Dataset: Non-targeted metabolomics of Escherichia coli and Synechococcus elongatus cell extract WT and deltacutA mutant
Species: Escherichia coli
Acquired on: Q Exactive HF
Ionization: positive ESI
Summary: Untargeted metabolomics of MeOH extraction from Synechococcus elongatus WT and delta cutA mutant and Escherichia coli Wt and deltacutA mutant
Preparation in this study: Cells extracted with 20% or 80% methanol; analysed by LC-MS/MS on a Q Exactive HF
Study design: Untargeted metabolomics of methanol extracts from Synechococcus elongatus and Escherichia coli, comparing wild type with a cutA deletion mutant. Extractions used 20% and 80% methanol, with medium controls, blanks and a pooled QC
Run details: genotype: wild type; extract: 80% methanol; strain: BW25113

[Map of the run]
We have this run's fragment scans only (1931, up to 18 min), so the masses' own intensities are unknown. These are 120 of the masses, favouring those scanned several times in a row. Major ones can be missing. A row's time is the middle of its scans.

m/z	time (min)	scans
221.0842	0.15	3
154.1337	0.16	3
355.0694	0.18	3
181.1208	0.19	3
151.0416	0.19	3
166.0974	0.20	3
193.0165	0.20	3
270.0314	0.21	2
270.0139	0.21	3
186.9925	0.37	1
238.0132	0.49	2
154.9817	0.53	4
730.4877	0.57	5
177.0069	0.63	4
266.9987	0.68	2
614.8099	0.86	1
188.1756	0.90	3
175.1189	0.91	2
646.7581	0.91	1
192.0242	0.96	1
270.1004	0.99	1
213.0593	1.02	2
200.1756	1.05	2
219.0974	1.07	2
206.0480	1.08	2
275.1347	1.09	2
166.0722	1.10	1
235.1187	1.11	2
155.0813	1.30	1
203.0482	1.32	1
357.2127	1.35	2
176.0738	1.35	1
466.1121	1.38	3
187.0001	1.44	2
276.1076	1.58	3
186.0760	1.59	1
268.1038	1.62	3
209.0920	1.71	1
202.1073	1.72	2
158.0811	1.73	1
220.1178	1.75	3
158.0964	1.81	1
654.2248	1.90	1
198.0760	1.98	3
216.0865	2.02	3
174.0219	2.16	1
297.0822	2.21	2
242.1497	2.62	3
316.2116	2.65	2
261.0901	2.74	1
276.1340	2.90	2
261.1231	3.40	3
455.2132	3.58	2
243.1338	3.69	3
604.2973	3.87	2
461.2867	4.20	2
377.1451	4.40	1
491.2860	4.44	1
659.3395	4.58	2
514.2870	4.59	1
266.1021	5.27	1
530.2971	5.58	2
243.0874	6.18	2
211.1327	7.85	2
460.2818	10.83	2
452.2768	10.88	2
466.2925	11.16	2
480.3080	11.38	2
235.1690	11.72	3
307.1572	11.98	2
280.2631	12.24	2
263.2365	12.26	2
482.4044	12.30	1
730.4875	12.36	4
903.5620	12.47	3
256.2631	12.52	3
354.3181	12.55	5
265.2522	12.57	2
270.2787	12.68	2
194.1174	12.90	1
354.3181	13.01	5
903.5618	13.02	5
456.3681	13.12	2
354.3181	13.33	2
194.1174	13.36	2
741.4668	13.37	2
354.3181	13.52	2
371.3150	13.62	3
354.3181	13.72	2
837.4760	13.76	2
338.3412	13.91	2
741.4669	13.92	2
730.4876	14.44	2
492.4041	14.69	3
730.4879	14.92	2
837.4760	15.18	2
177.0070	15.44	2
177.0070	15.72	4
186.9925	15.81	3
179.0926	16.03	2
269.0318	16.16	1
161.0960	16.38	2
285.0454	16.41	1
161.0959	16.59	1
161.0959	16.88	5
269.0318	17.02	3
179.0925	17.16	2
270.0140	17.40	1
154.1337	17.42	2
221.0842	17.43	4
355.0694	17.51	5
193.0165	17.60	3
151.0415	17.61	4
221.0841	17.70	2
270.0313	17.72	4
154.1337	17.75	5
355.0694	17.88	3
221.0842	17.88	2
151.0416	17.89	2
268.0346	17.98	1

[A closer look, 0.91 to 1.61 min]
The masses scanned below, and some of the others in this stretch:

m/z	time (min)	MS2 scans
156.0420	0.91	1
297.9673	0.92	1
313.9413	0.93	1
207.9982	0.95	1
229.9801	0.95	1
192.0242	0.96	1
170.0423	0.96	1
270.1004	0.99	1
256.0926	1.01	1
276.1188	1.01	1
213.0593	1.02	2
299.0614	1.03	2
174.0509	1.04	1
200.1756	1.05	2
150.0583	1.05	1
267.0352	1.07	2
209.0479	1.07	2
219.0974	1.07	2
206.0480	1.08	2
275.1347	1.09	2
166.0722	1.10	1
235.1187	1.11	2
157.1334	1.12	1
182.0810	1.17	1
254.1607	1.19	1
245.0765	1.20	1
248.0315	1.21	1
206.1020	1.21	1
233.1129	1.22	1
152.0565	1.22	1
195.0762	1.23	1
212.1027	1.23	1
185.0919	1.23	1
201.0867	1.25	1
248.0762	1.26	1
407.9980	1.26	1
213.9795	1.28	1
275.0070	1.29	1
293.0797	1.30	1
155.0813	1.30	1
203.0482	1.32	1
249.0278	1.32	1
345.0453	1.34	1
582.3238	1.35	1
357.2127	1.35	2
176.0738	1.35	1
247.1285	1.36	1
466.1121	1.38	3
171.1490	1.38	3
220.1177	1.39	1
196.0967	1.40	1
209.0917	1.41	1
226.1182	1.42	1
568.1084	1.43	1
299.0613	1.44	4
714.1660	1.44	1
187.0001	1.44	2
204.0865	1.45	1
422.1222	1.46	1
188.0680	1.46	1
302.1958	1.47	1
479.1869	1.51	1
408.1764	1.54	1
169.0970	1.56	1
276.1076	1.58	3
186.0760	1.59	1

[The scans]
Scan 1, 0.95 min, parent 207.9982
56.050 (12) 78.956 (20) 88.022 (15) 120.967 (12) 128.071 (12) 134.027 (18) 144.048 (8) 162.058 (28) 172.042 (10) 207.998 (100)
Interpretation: The ion is C5H8KNNaO4+. This ion alone may not settle the call.

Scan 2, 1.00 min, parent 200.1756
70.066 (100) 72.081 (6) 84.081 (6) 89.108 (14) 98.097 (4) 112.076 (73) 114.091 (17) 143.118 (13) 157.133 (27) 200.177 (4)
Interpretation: Likely formula C10H21N3O ([M+H]+, ion C10H22N3O+). Estimated probability 0.72.
Peak assignments: m/z 200.177 C10H22N3O+ precursor; m/z 157.133 C8H17N2O+ loss of C2H5N; m/z 143.118 C7H15N2O+ loss of C3H7N; m/z 114.091 C6H12NO+ loss of C4H10N2; m/z 112.076 C6H10NO+ loss of C4H12N2; m/z 89.108 C4H13N2+; m/z 84.081 C5H10N+; m/z 72.081 C4H10N+; m/z 70.066 C4H8N+

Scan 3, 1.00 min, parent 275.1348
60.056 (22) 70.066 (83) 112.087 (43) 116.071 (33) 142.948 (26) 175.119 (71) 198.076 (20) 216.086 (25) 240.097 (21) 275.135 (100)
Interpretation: Tentatively 5-carbamimidamido-2-(3-carboxypropanoylamino)pentanoic acid, NC(N)=NCCCC(NC(=O)CCC(=O)O)C(=O)O or a related isomer (C10H18N4O5, [M+H]+). Estimated probability 0.53. Class: Carboxylic acids and derivatives.
Structure candidates for C10H18N4O5 [M+H]+, most likely first: 5-carbamimidamido-2-(3-carboxypropanoylamino)pentanoic acid, NC(N)=NCCCC(NC(=O)CCC(=O)O)C(=O)O (0.11); other (0.89)
Peak assignments: m/z 275.135 C10H19N4O5+ precursor; m/z 240.097 C10H14N3O4+ loss of H2O + NH3; m/z 216.086 C7H12N4O4+•; m/z 198.076 C9H12NO4+ loss of CH7N3O; m/z 175.119 C6H15N4O2+; m/z 116.071 C5H10NO2+; m/z 112.087 C5H10N3+; m/z 70.066 C4H8N+

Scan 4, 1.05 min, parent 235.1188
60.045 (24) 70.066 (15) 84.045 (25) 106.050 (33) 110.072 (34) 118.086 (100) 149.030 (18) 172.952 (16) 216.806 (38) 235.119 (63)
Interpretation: [M+H]+ of C11H14N4O2, probably Cyclo(his-pro), O=C1C(Cc2cnc[nH]2)N=C(O)C2CCCN12. Estimated probability 0.75. Class: Carboxylic acids and derivatives. A better scan would help confirm this.
Structure candidates for C11H14N4O2 [M+H]+, most likely first: Cyclo(his-pro), O=C1C(Cc2cnc[nH]2)N=C(O)C2CCCN12 (0.75); C=CCC1NC(=O)C(Cc2cnc[nH]2)NC1=O (in silico) (0.03); other (0.22)
Peak assignments: m/z 235.119 C11H15N4O2+ precursor; m/z 118.086 C5H12NO2+; m/z 110.072 C5H8N3+ histidine immonium; m/z 84.045 C4H6NO+; m/z 70.066 C4H8N+ pyrrolinium (proline/pyrrolidine immonium); m/z 60.045 C2H6NO+

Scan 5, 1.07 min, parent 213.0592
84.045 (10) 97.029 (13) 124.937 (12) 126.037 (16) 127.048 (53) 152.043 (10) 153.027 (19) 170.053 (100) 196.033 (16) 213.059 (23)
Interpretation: Likely formula C5H10N4O4 ([M+Na]+, ion C5H10N4NaO4+). Estimated probability 0.95. Class: Carboxylic acids and derivatives.
Structure candidates for C5H10N4O4 [M+Na]+, most likely first: 2,3-bis(carbamoylamino)propanoic acid, NC(=O)NCC(NC(N)=O)C(=O)O (in silico) (0.15); NC(=O)N(CC(N)C(=O)O)C(N)=O (in silico) (0.07); other (0.78)
Peak assignments: m/z 213.059 C5H10N4NaO4+ precursor; m/z 196.033 C5H7N3NaO4+ loss of NH3; m/z 170.053 C4H9N3NaO3+ loss of HNCO; m/z 153.027 C4H6N2NaO3+ loss of CH4N2O; m/z 152.043 C4H7N3NaO2+ loss of CH3NO2; m/z 127.048 C3H8N2NaO2+ loss of C2H2N2O2; m/z 84.045 C4H6NO+

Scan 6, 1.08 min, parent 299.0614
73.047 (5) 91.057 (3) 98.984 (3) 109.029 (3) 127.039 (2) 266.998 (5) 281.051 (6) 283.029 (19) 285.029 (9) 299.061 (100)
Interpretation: Likely metal adduct ion. Estimated probability 0.52.

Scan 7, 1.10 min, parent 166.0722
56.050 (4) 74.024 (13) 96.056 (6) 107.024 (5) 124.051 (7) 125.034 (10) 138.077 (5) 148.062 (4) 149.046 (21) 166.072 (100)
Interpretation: Likely formula C6H7N5O ([M+H]+, ion C6H8N5O+). Estimated probability 0.96.
Peak assignments: m/z 166.072 C6H8N5O+ precursor; m/z 149.046 C6H5N4O+ loss of NH3; m/z 148.062 C6H6N5+ loss of H2O; m/z 138.077 C5H8N5+ loss of CO; m/z 124.051 C5H6N3O+ loss of CH2N2; m/z 107.024 C5H3N2O+ loss of CH5N3; m/z 96.056 C4H6N3+ loss of C2H2N2O; m/z 56.050 C3H6N+

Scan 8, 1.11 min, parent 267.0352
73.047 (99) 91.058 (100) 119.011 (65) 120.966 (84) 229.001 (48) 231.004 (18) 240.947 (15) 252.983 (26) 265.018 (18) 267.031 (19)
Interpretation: Likely siloxane background ion. A better scan would help confirm this. Estimated probability 0.93.

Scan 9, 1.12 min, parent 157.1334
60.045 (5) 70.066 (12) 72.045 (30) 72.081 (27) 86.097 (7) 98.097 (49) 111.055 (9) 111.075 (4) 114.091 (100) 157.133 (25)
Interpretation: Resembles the [M+H]+ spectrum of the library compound (CCCC(=O)NCCCCNC(C)=O, m/z 201.1598); the precursor differs by -C2H4O. That gives C8H16N2O ([M+H]+). The link is tentative.
Peak assignments: m/z 157.133 C8H17N2O+ precursor; m/z 114.091 C6H12NO+ loss of C2H5N; m/z 98.097 C6H12N+ loss of C2H5NO; m/z 86.097 C5H12N+ loss of C3H5NO; m/z 72.081 C4H10N+ loss of C4H7NO; m/z 72.045 C3H6NO+ loss of C5H11N; m/z 70.066 C4H8N+ loss of C4H9NO; m/z 60.045 C2H6NO+ loss of C6H11N

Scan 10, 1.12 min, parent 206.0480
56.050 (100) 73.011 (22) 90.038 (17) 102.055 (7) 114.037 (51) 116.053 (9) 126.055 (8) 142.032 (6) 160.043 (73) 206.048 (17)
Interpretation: Likely formula C7H11NO4S ([M+H]+, ion C7H12NO4S+). Estimated probability 0.98. Class: Carboxylic acids and derivatives.
Structure candidates for C7H11NO4S [M+H]+, most likely first: CC1(C(=O)O)NC(C(=O)O)CCS1 (in silico) (0.16); 1,4-thiazepane-3,5-dicarboxylic acid, O=C(O)C1CCSCC(C(=O)O)N1 (0.16); 2-ethyl-1,3-thiazolidine-2,4-dicarboxylic acid, CCC1(C(=O)O)NC(C(=O)O)CS1 (0.04); other (0.64)
Peak assignments: m/z 206.048 C7H12NO4S+ precursor; m/z 160.043 C6H10NO2S+ loss of CH2O2; m/z 142.032 C6H8NOS+ loss of CH2O2 + H2O; m/z 126.055 C6H8NO2+ loss of CH4O2S; m/z 116.053 C5H10NS+ loss of C2H2O4; m/z 114.037 C5H8NS+ loss of C2H4O4; m/z 102.055 C4H8NO2+; m/z 90.038 C3H8NS+; m/z 73.011 C3H5S+; m/z 56.050 C3H6N+

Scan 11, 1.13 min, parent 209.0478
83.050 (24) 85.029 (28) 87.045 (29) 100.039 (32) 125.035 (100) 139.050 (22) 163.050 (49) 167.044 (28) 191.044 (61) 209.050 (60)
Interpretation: No formula scored well. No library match.

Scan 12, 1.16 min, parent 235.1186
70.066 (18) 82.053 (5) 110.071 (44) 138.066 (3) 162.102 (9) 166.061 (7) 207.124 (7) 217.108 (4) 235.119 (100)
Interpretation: The ion is C11H15N4O2+. Estimated probability 1.00. Class: Carboxylic acids and derivatives.
Peak assignments: m/z 235.119 C11H15N4O2+ precursor; m/z 217.108 C11H13N4O+ loss of H2O; m/z 207.124 C10H15N4O+ loss of CO; m/z 166.061 C7H8N3O2+ loss of C4H7N; m/z 162.102 C9H12N3+ loss of C2H3NO2; m/z 138.066 C6H8N3O+ loss of C5H7NO; m/z 110.071 C5H8N3+; m/z 70.066 C4H8N+

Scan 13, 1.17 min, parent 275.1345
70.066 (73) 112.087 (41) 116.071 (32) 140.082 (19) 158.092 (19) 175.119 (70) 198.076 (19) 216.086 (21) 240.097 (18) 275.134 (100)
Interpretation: Tentative: 5-carbamimidamido-2-(3-carboxypropanoylamino)pentanoic acid (C10H18N4O5, [M+H]+), N=C(N)NCCCC(NC(=O)CCC(=O)O)C(=O)O, or a close isomer. (Organic acids and derivatives > Carboxylic acids and derivatives).
Peak assignments: m/z 275.134 C10H19N4O5+ precursor; m/z 240.097 C10H14N3O4+ loss of H2O + NH3; m/z 216.086 C9H14NO5+ loss of CH5N3; m/z 198.076 C9H12NO4+ loss of CH7N3O; m/z 175.119 C6H15N4O2+; m/z 158.092 C6H12N3O2+; m/z 140.082 C6H10N3O+; m/z 116.071 C5H10NO2+; m/z 112.087 C5H10N3+; m/z 70.066 C4H8N+

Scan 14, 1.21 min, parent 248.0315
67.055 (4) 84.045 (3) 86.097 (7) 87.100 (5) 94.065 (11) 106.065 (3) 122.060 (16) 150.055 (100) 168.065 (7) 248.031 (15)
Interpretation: C8H10NO6P, seen as [M+H]+. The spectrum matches Pyridoxal 5'-phosphate, Cc1ncc(COP(=O)(O)O)c(C=O)c1O (MSI level 2). Class: Pyridines and derivatives.
Peak assignments: m/z 248.031 C8H11NO6P+ precursor; m/z 168.065 C8H10NO3+ from *OCc1cnc(C)c(O)c1C=O; m/z 150.055 C8H8NO2+ from *Cc1cnc(C)c(O)c1C=O; m/z 122.060 C7H8NO+; m/z 106.065 C7H8N+; m/z 94.065 C6H8N+; m/z 67.055 C5H7+

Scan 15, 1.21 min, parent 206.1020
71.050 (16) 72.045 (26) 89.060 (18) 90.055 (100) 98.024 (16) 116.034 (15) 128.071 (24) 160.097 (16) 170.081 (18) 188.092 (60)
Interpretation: Likely formula C8H15NO5 ([M+H]+, ion C8H16NO5+). Estimated probability 1.00. Class: Carboxylic acids and derivatives.
Structure candidates for C8H15NO5 [M+H]+, most likely first: 3-[(2,3-dihydroxy-3-methylbutanoyl)amino]propanoic acid, CC(C)(O)C(O)C(=O)NCCC(=O)O (0.12); 3-[(2,4-dihydroxy-3-methylbutanoyl)amino]propanoic acid, CC(CO)C(O)C(=O)NCCC(=O)O (0.05); other (0.83)
Peak assignments: m/z 188.092 C8H14NO4+ loss of H2O; m/z 170.081 C8H12NO3+ loss of 2 H2O; m/z 160.097 C7H14NO3+ loss of CH2O2; m/z 128.071 C6H10NO2+ loss of C2H6O3; m/z 116.034 C4H6NO3+ loss of C4H10O2; m/z 98.024 C4H4NO2+; m/z 90.055 C3H8NO2+; m/z 89.060 C4H9O2+; m/z 72.045 C3H6NO+; m/z 71.050 C4H7O+

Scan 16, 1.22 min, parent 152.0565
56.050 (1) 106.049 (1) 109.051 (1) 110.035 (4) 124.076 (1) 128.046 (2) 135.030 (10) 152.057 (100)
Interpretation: The ion is C5H6N5O+. Estimated probability 1.00. Class: Imidazopyrimidines.
Peak assignments: m/z 152.057 C5H6N5O+ precursor; m/z 135.030 C5H3N4O+ loss of NH3; m/z 110.035 C4H4N3O+ loss of CH2N2; m/z 109.051 C4H5N4+ loss of HNCO; m/z 56.050 C3H6N+ loss of C2N4O

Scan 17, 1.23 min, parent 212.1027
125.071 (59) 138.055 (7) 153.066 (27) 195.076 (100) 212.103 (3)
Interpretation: The ion is C9H14N3O3+. Estimated probability 1.00. Class: Carboxylic acids and derivatives.
Peak assignments: m/z 212.103 C9H14N3O3+ precursor; m/z 195.076 C9H11N2O3+ loss of NH3; m/z 153.066 C7H9N2O2+ loss of C2H5NO; m/z 138.055 C7H8NO2+ loss of C2H6N2O; m/z 125.071 C6H9N2O+ loss of C3H5NO2

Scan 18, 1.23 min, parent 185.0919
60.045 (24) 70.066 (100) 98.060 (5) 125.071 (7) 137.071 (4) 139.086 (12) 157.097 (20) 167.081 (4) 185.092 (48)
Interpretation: The ion is C8H13N2O3+. Estimated probability 1.00. Class: Carboxylic acids and derivatives.
Structure candidates for C8H12N2O3 [M+H]+, most likely first: O=C1NC(CO)C(=O)N2CCCC12 (0.47); other (0.53)
Peak assignments: m/z 185.092 C8H13N2O3+ precursor; m/z 167.081 C8H11N2O2+ loss of H2O; m/z 157.097 C7H13N2O2+ loss of CO; m/z 139.086 C7H11N2O+ loss of CH2O2; m/z 125.071 C6H9N2O+ loss of C2H4O2; m/z 98.060 C5H8NO+ loss of C3H5NO2; m/z 70.066 C4H8N+; m/z 60.045 C2H6NO+

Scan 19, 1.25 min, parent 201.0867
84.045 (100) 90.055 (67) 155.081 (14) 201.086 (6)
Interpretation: The ion is C8H13N2O4+. Estimated probability 1.00. Class: Carboxylic acids and derivatives.
Peak assignments: m/z 201.086 C8H13N2O4+ precursor; m/z 155.081 C7H11N2O2+ loss of CH2O2; m/z 90.055 C3H8NO2+; m/z 84.045 C4H6NO+

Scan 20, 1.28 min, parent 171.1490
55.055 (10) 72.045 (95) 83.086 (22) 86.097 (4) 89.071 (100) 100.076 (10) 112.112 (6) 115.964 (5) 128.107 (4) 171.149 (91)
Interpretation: Likely formula C9H18N2O ([M+H]+, ion C9H19N2O+). Estimated probability 0.90.
Structure candidates for C9H18N2O [M+H]+, most likely first: 3-Cyclohexyl-1,1-dimethylurea, CN(C)C(=O)NC1CCCCC1 (0.28); other (0.72)
Peak assignments: m/z 171.149 C9H19N2O+ precursor; m/z 128.107 C7H14NO+ loss of C2H5N; m/z 112.112 C7H14N+ loss of C2H5NO; m/z 100.076 C5H10NO+ loss of C4H9N; m/z 89.071 C3H9N2O+ loss of C6H10; m/z 83.086 C6H11+ loss of C3H8N2O; m/z 72.045 C3H6NO+ loss of C6H13N; m/z 55.055 C4H7+

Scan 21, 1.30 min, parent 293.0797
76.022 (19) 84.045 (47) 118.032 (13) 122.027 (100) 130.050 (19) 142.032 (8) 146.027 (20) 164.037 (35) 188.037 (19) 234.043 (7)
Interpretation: Likely formula C10H16N2O6S ([M+H]+, ion C10H17N2O6S+). Estimated probability 0.99. Class: Carboxylic acids and derivatives.
Structure candidates for C10H16N2O6S [M+H]+, most likely first: CC(=O)N(C(=O)CCC(N)C(=O)O)C(CS)C(=O)O (0.21); CC(=O)SCC(NC(=O)CCC(N)C(=O)O)C(=O)O (0.04); CC(=O)NC(CSC(=O)CCC(N)C(=O)O)C(=O)O (in silico) (0.03); CC(=O)NC(CCC(=O)NC(CS)C(=O)O)C(=O)O (in silico) (0.03); other (0.69)
Peak assignments: m/z 234.043 C8H12NO5S+ loss of C2H5NO; m/z 188.037 C7H10NO3S+; m/z 164.037 C5H10NO3S+; m/z 146.027 C5H8NO2S+; m/z 142.032 C6H8NOS+; m/z 130.050 C5H8NO3+; m/z 122.027 C3H8NO2S+; m/z 118.032 C4H8NOS+; m/z 84.045 C4H6NO+; m/z 76.022 C2H6NS+

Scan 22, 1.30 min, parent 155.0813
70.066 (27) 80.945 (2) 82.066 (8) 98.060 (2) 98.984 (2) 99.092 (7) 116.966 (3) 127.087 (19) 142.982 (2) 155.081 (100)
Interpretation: The ion is C7H11N2O2+. Estimated probability 1.00. Class: Carboxylic acids and derivatives. Possibly formed in the source.
Peak assignments: m/z 155.081 C7H11N2O2+ precursor; m/z 127.087 C6H11N2O+ loss of CO; m/z 99.092 C5H11N2+ loss of C2O2; m/z 98.060 C5H8NO+ loss of C2H3NO; m/z 82.066 C5H8N+ loss of C2H3NO2; m/z 70.066 C4H8N+ loss of C3H3NO2

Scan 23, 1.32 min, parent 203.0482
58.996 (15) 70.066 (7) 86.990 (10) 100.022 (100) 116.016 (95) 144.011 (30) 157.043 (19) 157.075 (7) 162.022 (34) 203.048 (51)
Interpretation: The ion is C7H11N2O3S+. Estimated probability 0.99. Class: Carboxylic acids and derivatives.
Peak assignments: m/z 203.048 C7H11N2O3S+ precursor; m/z 162.022 C5H8NO3S+ loss of C2H3N; m/z 157.043 C6H9N2OS+ loss of CH2O2; m/z 144.011 C5H6NO2S+ loss of C2H5NO; m/z 116.016 C4H6NOS+ loss of C3H5NO2; m/z 100.022 C4H6NS+; m/z 86.990 C3H3OS+; m/z 70.066 C4H8N+; m/z 58.996 C2H3S+

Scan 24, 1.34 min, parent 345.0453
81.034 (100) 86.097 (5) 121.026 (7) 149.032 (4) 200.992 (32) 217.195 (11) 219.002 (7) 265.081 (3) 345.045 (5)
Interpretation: Putatively Thymidine 5'-monophosphate (C10H15N2O8P, [M+Na]+): Cc1cn(C2CC(O)C(COP(=O)(O)O)O2)c(=O)[nH]c1=O. (Pyrimidine nucleotides).
Peak assignments: m/z 345.045 C10H15N2NaO8P+ precursor; m/z 200.992 C5H7NaO5P+; m/z 149.032 C5H6N2NaO2+; m/z 121.026 C5H6NaO2+; m/z 81.034 C5H5O+

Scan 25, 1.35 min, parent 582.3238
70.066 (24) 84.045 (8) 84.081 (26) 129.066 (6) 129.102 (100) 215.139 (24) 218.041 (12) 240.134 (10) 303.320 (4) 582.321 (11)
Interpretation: The ion is C26H44N7O8+. Estimated probability 0.93. Class: Polypeptides.
Peak assignments: m/z 582.321 C26H44N7O8+ precursor; m/z 240.134 C11H18N3O3+; m/z 218.041 C6H8N3O6+; m/z 215.139 C10H19N2O3+; m/z 129.102 C6H13N2O+; m/z 129.066 C5H9N2O2+; m/z 84.081 C5H10N+; m/z 84.045 C4H6NO+; m/z 70.066 C4H8N+

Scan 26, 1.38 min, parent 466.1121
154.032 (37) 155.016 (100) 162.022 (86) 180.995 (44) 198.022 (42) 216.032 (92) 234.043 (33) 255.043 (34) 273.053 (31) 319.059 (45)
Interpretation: Likely formula C16H23N3O11S ([M+H]+, ion C16H24N3O11S+). Estimated probability 0.86. Class: Carboxylic acids and derivatives.
Peak assignments: m/z 319.059 C11H15N2O7S+; m/z 273.053 C10H13N2O5S+; m/z 234.043 C8H12NO5S+; m/z 216.032 C8H10NO4S+; m/z 198.022 C8H8NO3S+; m/z 180.995 C8H5O3S+; m/z 162.022 C5H8NO3S+; m/z 155.016 C7H7O2S+; m/z 154.032 C7H8NOS+

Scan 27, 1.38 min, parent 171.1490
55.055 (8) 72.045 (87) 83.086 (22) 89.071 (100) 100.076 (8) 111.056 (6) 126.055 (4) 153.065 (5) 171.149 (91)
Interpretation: Likely formula C9H18N2O ([M+H]+, ion C9H19N2O+). Estimated probability 0.89.
Structure candidates for C9H18N2O [M+H]+, most likely first: 3-Cyclohexyl-1,1-dimethylurea, CN(C)C(=O)NC1CCCCC1 (0.28); other (0.72)
Peak assignments: m/z 171.149 C9H19N2O+ precursor; m/z 100.076 C5H10NO+ loss of C4H9N; m/z 89.071 C3H9N2O+ loss of C6H10; m/z 83.086 C6H11+ loss of C3H8N2O; m/z 72.045 C3H6NO+ loss of C6H13N; m/z 55.055 C4H7+

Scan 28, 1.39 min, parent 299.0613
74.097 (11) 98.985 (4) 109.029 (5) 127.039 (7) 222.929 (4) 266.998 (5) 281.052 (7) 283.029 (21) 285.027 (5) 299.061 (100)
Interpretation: Mass differences fit H2O to 281.052. Small ions: 74.097 C4H12N+. No formula scored well. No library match.

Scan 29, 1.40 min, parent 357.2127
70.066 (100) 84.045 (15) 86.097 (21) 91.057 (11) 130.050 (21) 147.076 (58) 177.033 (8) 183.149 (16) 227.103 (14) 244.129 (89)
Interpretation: Likely formula C16H28N4O5 ([M+H]+, ion C16H29N4O5+). Estimated probability 0.98.
Structure candidates for C16H28N4O5 [M+H]+, most likely first: Leu-Pro-Gln, CC(C)CC(N)C(=O)N1CCCC1C(=O)NC(CCC(N)=O)C(=O)O (0.24); Ile-Pro-Gln, CCC(C)C(N)C(=O)N1CCCC1C(=O)NC(CCC(N)=O)C(=O)O (0.15); other (0.61)
Peak assignments: m/z 244.129 C10H18N3O4+; m/z 227.103 C10H15N2O4+; m/z 183.149 C10H19N2O+; m/z 147.076 C5H11N2O3+; m/z 130.050 C5H8NO3+; m/z 86.097 C5H12N+; m/z 84.045 C4H6NO+; m/z 70.066 C4H8N+

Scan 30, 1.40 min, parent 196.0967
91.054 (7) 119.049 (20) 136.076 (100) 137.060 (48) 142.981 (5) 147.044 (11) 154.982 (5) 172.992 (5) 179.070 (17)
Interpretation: Putatively Tyrosine methyl ester (C10H13NO3, [M+H]+): COC(=O)C(N)Cc1ccc(O)cc1. Class: Organic acids and derivatives / Carboxylic acids and derivatives.
Peak assignments: m/z 179.070 C10H11O3+ loss of NH3; m/z 147.044 C9H7O2+; m/z 137.060 C8H9O2+ loss of C2H5NO; m/z 136.076 C8H10NO+ tyrosine immonium; m/z 119.049 C8H7O+ loss of C2H7NO2; m/z 91.054 C7H7+ benzyl/tropylium

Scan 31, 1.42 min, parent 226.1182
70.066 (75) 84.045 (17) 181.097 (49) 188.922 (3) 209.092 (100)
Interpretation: Likely formula C10H15N3O3 ([M+H]+, ion C10H16N3O3+). Estimated probability 0.87. Class: Carboxylic acids and derivatives.
Structure candidates for C10H15N3O3 [M+H]+, most likely first: NC(=O)CCC1NC(=O)C2CCCN2C1=O (in silico) (0.20); NC(=O)C1CCC(=O)N2CCCC2C(=O)N1 (0.04); NC(=O)C1CCCN1C(=O)C1CCC(=O)N1 (0.03); other (0.73)
Peak assignments: m/z 209.092 C10H13N2O3+ loss of NH3; m/z 181.097 C9H13N2O2+ loss of CH3NO; m/z 84.045 C4H6NO+; m/z 70.066 C4H8N+

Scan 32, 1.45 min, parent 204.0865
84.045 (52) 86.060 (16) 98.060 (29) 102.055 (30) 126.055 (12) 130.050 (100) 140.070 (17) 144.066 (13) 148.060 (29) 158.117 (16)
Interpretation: The ion is C8H14NO5+. Estimated probability 1.00. Class: Carboxylic acids and derivatives.
Peak assignments: m/z 148.060 C5H10NO4+ loss of C3H4O; m/z 144.066 C6H10NO3+ loss of C2H4O2; m/z 140.070 C7H10NO2+ loss of CH2O2 + H2O; m/z 130.050 C5H8NO3+ loss of C3H6O2; m/z 126.055 C6H8NO2+ loss of C2H6O3; m/z 102.055 C4H8NO2+; m/z 98.060 C5H8NO+; m/z 86.060 C4H8NO+; m/z 84.045 C4H6NO+

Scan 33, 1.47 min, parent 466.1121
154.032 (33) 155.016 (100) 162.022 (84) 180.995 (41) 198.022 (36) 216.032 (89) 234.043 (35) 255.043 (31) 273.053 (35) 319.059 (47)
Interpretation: Likely formula C16H23N3O11S ([M+H]+, ion C16H24N3O11S+). Estimated probability 0.86. Class: Carboxylic acids and derivatives.
Peak assignments: m/z 273.053 C10H13N2O5S+; m/z 255.043 C10H11N2O4S+; m/z 216.032 C8H10NO4S+; m/z 198.022 C8H8NO3S+; m/z 180.995 C8H5O3S+; m/z 162.022 C5H8NO3S+; m/z 155.016 C7H7O2S+; m/z 154.032 C7H8NOS+

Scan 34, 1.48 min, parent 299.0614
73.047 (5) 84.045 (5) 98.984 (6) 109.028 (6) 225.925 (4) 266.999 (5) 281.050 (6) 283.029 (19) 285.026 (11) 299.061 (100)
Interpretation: Mass differences fit H2O to 281.050. Small ions: 84.045 C4H6NO+. Often a marker: 84.045 (glutamate or glutamine fragment); isomers are possible. No formula scored well. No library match.

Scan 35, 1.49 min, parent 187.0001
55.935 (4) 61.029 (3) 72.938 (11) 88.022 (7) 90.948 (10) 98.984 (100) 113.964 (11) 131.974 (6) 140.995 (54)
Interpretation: [M+H]+ of C3H7O7P, probably 3-phosphoglyceric acid, O=C(O)C(O)COP(=O)(O)O. Estimated probability 0.73. Class: Organooxygen compounds.
Structure candidates for C3H7O7P [M+H]+, most likely first: 3-phosphoglyceric acid, O=C(O)C(O)COP(=O)(O)O (0.73); 2-phosphoglyceric acid, O=C(O)C(CO)OP(=O)(O)O (0.07); other (0.20)
Peak assignments: m/z 140.995 C2H6O5P+ loss of CH2O2; m/z 98.984 H4O4P+ loss of C3H4O3

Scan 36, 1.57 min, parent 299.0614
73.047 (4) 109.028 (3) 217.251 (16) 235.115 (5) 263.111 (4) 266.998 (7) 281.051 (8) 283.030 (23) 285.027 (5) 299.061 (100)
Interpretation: Likely metal adduct ion. Estimated probability 0.52.

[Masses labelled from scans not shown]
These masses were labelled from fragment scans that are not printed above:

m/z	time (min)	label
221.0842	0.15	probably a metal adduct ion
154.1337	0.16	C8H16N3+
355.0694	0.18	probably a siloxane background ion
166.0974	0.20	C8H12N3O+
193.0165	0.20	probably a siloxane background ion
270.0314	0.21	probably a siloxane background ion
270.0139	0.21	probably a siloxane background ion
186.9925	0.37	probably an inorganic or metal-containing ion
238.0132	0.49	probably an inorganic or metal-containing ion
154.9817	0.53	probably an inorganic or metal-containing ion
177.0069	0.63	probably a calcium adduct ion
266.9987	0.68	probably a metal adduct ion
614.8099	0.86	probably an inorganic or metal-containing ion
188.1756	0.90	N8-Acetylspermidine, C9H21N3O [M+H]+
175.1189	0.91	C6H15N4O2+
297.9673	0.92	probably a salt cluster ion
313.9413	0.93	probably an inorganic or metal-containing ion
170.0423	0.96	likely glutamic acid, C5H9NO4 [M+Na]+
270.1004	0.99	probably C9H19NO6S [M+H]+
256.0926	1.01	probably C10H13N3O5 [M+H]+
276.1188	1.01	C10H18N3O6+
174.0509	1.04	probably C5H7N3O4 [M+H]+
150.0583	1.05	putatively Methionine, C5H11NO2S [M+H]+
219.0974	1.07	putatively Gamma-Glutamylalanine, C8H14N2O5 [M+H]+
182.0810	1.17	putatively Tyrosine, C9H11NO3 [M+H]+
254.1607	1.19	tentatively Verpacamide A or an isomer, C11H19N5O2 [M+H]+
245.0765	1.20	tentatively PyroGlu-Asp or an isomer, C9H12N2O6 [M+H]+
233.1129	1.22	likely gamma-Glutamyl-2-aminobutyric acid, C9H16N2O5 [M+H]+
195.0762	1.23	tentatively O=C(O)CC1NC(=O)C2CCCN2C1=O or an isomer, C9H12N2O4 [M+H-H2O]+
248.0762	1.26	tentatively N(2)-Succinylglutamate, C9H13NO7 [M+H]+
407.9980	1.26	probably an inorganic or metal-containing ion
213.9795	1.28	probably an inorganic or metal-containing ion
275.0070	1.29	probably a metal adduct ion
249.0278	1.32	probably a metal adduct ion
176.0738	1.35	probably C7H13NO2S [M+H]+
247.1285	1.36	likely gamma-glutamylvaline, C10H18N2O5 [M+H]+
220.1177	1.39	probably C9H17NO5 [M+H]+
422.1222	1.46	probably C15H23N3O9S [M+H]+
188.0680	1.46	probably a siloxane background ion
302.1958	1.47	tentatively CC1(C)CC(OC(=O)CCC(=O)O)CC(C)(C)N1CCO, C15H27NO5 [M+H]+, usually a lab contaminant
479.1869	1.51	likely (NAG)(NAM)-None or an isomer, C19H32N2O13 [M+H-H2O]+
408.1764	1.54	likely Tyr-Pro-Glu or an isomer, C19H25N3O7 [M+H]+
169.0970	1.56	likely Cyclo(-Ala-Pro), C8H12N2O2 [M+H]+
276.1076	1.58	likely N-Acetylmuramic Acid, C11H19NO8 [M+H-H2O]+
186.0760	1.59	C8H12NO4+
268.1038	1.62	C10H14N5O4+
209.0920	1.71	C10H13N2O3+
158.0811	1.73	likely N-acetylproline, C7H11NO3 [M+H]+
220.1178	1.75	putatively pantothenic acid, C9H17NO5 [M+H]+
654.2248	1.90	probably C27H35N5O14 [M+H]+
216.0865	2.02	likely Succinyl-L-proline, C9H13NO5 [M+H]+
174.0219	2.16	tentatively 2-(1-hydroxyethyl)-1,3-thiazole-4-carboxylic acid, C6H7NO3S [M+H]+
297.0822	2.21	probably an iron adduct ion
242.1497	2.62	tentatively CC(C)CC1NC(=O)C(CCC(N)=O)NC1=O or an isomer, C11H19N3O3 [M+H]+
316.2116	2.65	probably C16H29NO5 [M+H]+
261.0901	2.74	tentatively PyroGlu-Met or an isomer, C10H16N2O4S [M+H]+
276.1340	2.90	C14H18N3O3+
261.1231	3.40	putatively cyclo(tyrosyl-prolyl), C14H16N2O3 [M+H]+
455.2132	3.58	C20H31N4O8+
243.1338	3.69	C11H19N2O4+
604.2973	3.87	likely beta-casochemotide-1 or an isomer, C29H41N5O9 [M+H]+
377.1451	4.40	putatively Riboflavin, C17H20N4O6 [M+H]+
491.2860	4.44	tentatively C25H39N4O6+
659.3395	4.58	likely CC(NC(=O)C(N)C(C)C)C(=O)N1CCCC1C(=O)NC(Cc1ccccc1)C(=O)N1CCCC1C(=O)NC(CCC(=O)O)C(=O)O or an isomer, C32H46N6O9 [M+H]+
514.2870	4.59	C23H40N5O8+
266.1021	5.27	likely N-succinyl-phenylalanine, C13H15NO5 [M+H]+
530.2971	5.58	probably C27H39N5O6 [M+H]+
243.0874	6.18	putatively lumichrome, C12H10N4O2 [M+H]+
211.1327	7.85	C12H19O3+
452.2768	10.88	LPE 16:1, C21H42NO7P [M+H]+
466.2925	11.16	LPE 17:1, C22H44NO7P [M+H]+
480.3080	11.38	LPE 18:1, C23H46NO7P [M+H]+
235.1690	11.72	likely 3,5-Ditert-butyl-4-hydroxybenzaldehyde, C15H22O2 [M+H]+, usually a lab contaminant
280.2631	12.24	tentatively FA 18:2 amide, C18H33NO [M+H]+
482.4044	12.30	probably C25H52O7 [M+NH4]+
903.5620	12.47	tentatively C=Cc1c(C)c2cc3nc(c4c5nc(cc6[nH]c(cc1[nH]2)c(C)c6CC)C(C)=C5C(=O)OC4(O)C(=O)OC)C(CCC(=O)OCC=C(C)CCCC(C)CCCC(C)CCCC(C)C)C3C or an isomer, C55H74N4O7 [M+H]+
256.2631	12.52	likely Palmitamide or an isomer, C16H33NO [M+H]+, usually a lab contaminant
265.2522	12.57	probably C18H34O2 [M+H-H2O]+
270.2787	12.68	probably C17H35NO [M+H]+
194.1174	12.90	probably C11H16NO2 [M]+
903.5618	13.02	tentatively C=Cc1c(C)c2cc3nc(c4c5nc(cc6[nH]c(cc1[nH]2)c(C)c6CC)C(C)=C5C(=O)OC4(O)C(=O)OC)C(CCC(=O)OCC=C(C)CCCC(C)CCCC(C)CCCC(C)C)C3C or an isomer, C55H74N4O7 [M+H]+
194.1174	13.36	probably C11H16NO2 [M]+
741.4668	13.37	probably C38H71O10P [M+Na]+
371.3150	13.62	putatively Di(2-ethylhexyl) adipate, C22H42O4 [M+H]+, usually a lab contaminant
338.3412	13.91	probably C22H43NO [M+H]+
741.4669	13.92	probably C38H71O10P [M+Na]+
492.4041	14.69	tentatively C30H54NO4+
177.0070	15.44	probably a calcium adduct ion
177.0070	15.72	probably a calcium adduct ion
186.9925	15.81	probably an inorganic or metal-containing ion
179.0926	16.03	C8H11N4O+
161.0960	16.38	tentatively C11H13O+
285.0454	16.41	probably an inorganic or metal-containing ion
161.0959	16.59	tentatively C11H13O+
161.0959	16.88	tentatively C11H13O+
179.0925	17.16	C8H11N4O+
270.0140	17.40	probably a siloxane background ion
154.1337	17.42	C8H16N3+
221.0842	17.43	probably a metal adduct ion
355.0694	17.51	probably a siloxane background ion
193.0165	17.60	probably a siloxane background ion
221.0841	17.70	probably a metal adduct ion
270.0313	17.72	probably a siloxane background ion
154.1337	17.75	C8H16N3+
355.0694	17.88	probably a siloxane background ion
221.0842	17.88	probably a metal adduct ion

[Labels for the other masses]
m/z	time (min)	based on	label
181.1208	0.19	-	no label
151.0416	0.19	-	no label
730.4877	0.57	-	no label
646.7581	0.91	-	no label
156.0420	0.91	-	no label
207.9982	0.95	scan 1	probably C5H8KNNaO4+
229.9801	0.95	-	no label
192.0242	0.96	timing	probably [M+2Na-H]+ of the molecule that gives 170.0423 (likely glutamic acid)
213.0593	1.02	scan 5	probably C5H10N4O4 [M+Na]+
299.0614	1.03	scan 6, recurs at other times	probably a metal adduct ion (perhaps background, or a peak's tail)
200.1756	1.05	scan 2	probably C10H21N3O [M+H]+
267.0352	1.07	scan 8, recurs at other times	probably a siloxane background ion (perhaps background, or a peak's tail)
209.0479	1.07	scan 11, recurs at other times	no label (perhaps background, or a peak's tail)
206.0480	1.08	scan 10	probably C7H11NO4S [M+H]+
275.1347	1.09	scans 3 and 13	tentatively 5-carbamimidamido-2-(3-carboxypropanoylamino)pentanoic acid or an isomer, C10H18N4O5 [M+H]+
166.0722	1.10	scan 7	probably C6H7N5O [M+H]+
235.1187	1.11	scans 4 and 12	likely Cyclo(his-pro), C11H14N4O2 [M+H]+
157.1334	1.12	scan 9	probably C8H16N2O [M+H]+
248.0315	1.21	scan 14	putatively Pyridoxal 5'-phosphate, C8H10NO6P [M+H]+
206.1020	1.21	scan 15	probably C8H15NO5 [M+H]+
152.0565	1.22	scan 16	C5H6N5O+
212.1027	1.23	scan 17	C9H14N3O3+
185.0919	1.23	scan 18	C8H13N2O3+
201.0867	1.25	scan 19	C8H13N2O4+
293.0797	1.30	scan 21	probably C10H16N2O6S [M+H]+
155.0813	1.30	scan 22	C7H11N2O2+
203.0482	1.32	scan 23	C7H11N2O3S+
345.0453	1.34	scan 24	putatively Thymidine 5'-monophosphate, C10H15N2O8P [M+Na]+
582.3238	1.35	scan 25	C26H44N7O8+
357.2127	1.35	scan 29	probably C16H28N4O5 [M+H]+
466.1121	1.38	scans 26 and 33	probably C16H23N3O11S [M+H]+
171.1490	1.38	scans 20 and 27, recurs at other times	probably C9H18N2O [M+H]+ (perhaps background, or a peak's tail)
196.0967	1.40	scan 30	putatively Tyrosine methyl ester, C10H13NO3 [M+H]+
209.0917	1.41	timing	probably [M+H-NH3]+ of the molecule that gives 226.1182 (C10H15N3O3)
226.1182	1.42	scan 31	probably C10H15N3O3 [M+H]+
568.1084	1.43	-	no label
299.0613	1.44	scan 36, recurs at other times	probably a metal adduct ion (perhaps background, or a peak's tail)
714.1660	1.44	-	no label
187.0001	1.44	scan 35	likely 3-phosphoglyceric acid, C3H7O7P [M+H]+
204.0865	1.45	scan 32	C8H14NO5+
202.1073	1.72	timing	probably [M+H-H2O]+ of the molecule that gives 220.1178 (putatively pantothenic acid)
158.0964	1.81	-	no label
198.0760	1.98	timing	probably [M+H-H2O]+ of the molecule that gives 216.0865 (likely Succinyl-L-proline)
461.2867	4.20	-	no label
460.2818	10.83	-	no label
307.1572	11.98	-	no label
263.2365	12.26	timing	probably [M+H-NH3]+ of the molecule that gives 280.2631 (tentatively FA 18:2 amide)
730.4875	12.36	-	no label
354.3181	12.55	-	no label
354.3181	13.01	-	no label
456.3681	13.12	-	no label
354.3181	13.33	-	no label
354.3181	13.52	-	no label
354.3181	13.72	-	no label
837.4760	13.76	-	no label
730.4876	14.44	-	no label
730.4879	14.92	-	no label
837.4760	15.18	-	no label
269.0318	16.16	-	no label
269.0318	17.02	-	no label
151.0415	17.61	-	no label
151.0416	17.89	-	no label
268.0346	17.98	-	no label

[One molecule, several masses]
- At 0.96 min, 2 masses probably come from one molecule, likely glutamic acid (C5H9NO4): 170.0423 [M+Na]+ and 192.0242 [M+2Na-H]+.
- At 1.42 min, 2 masses probably come from one molecule, C10H15N3O3: 226.1182 [M+H]+ and 209.0917 [M+H-NH3]+.
- At 1.75 min, 2 masses probably come from one molecule, putatively pantothenic acid (C9H17NO5): 220.1178 [M+H]+ and 202.1073 [M+H-H2O]+.
- At 2.02 min, 2 masses probably come from one molecule, likely Succinyl-L-proline (C9H13NO5): 216.0865 [M+H]+ and 198.0760 [M+H-H2O]+.
- At 12.24 min, 2 masses probably come from one molecule, tentatively FA 18:2 amide (C18H33NO): 280.2631 [M+H]+ and 263.2365 [M+H-NH3]+.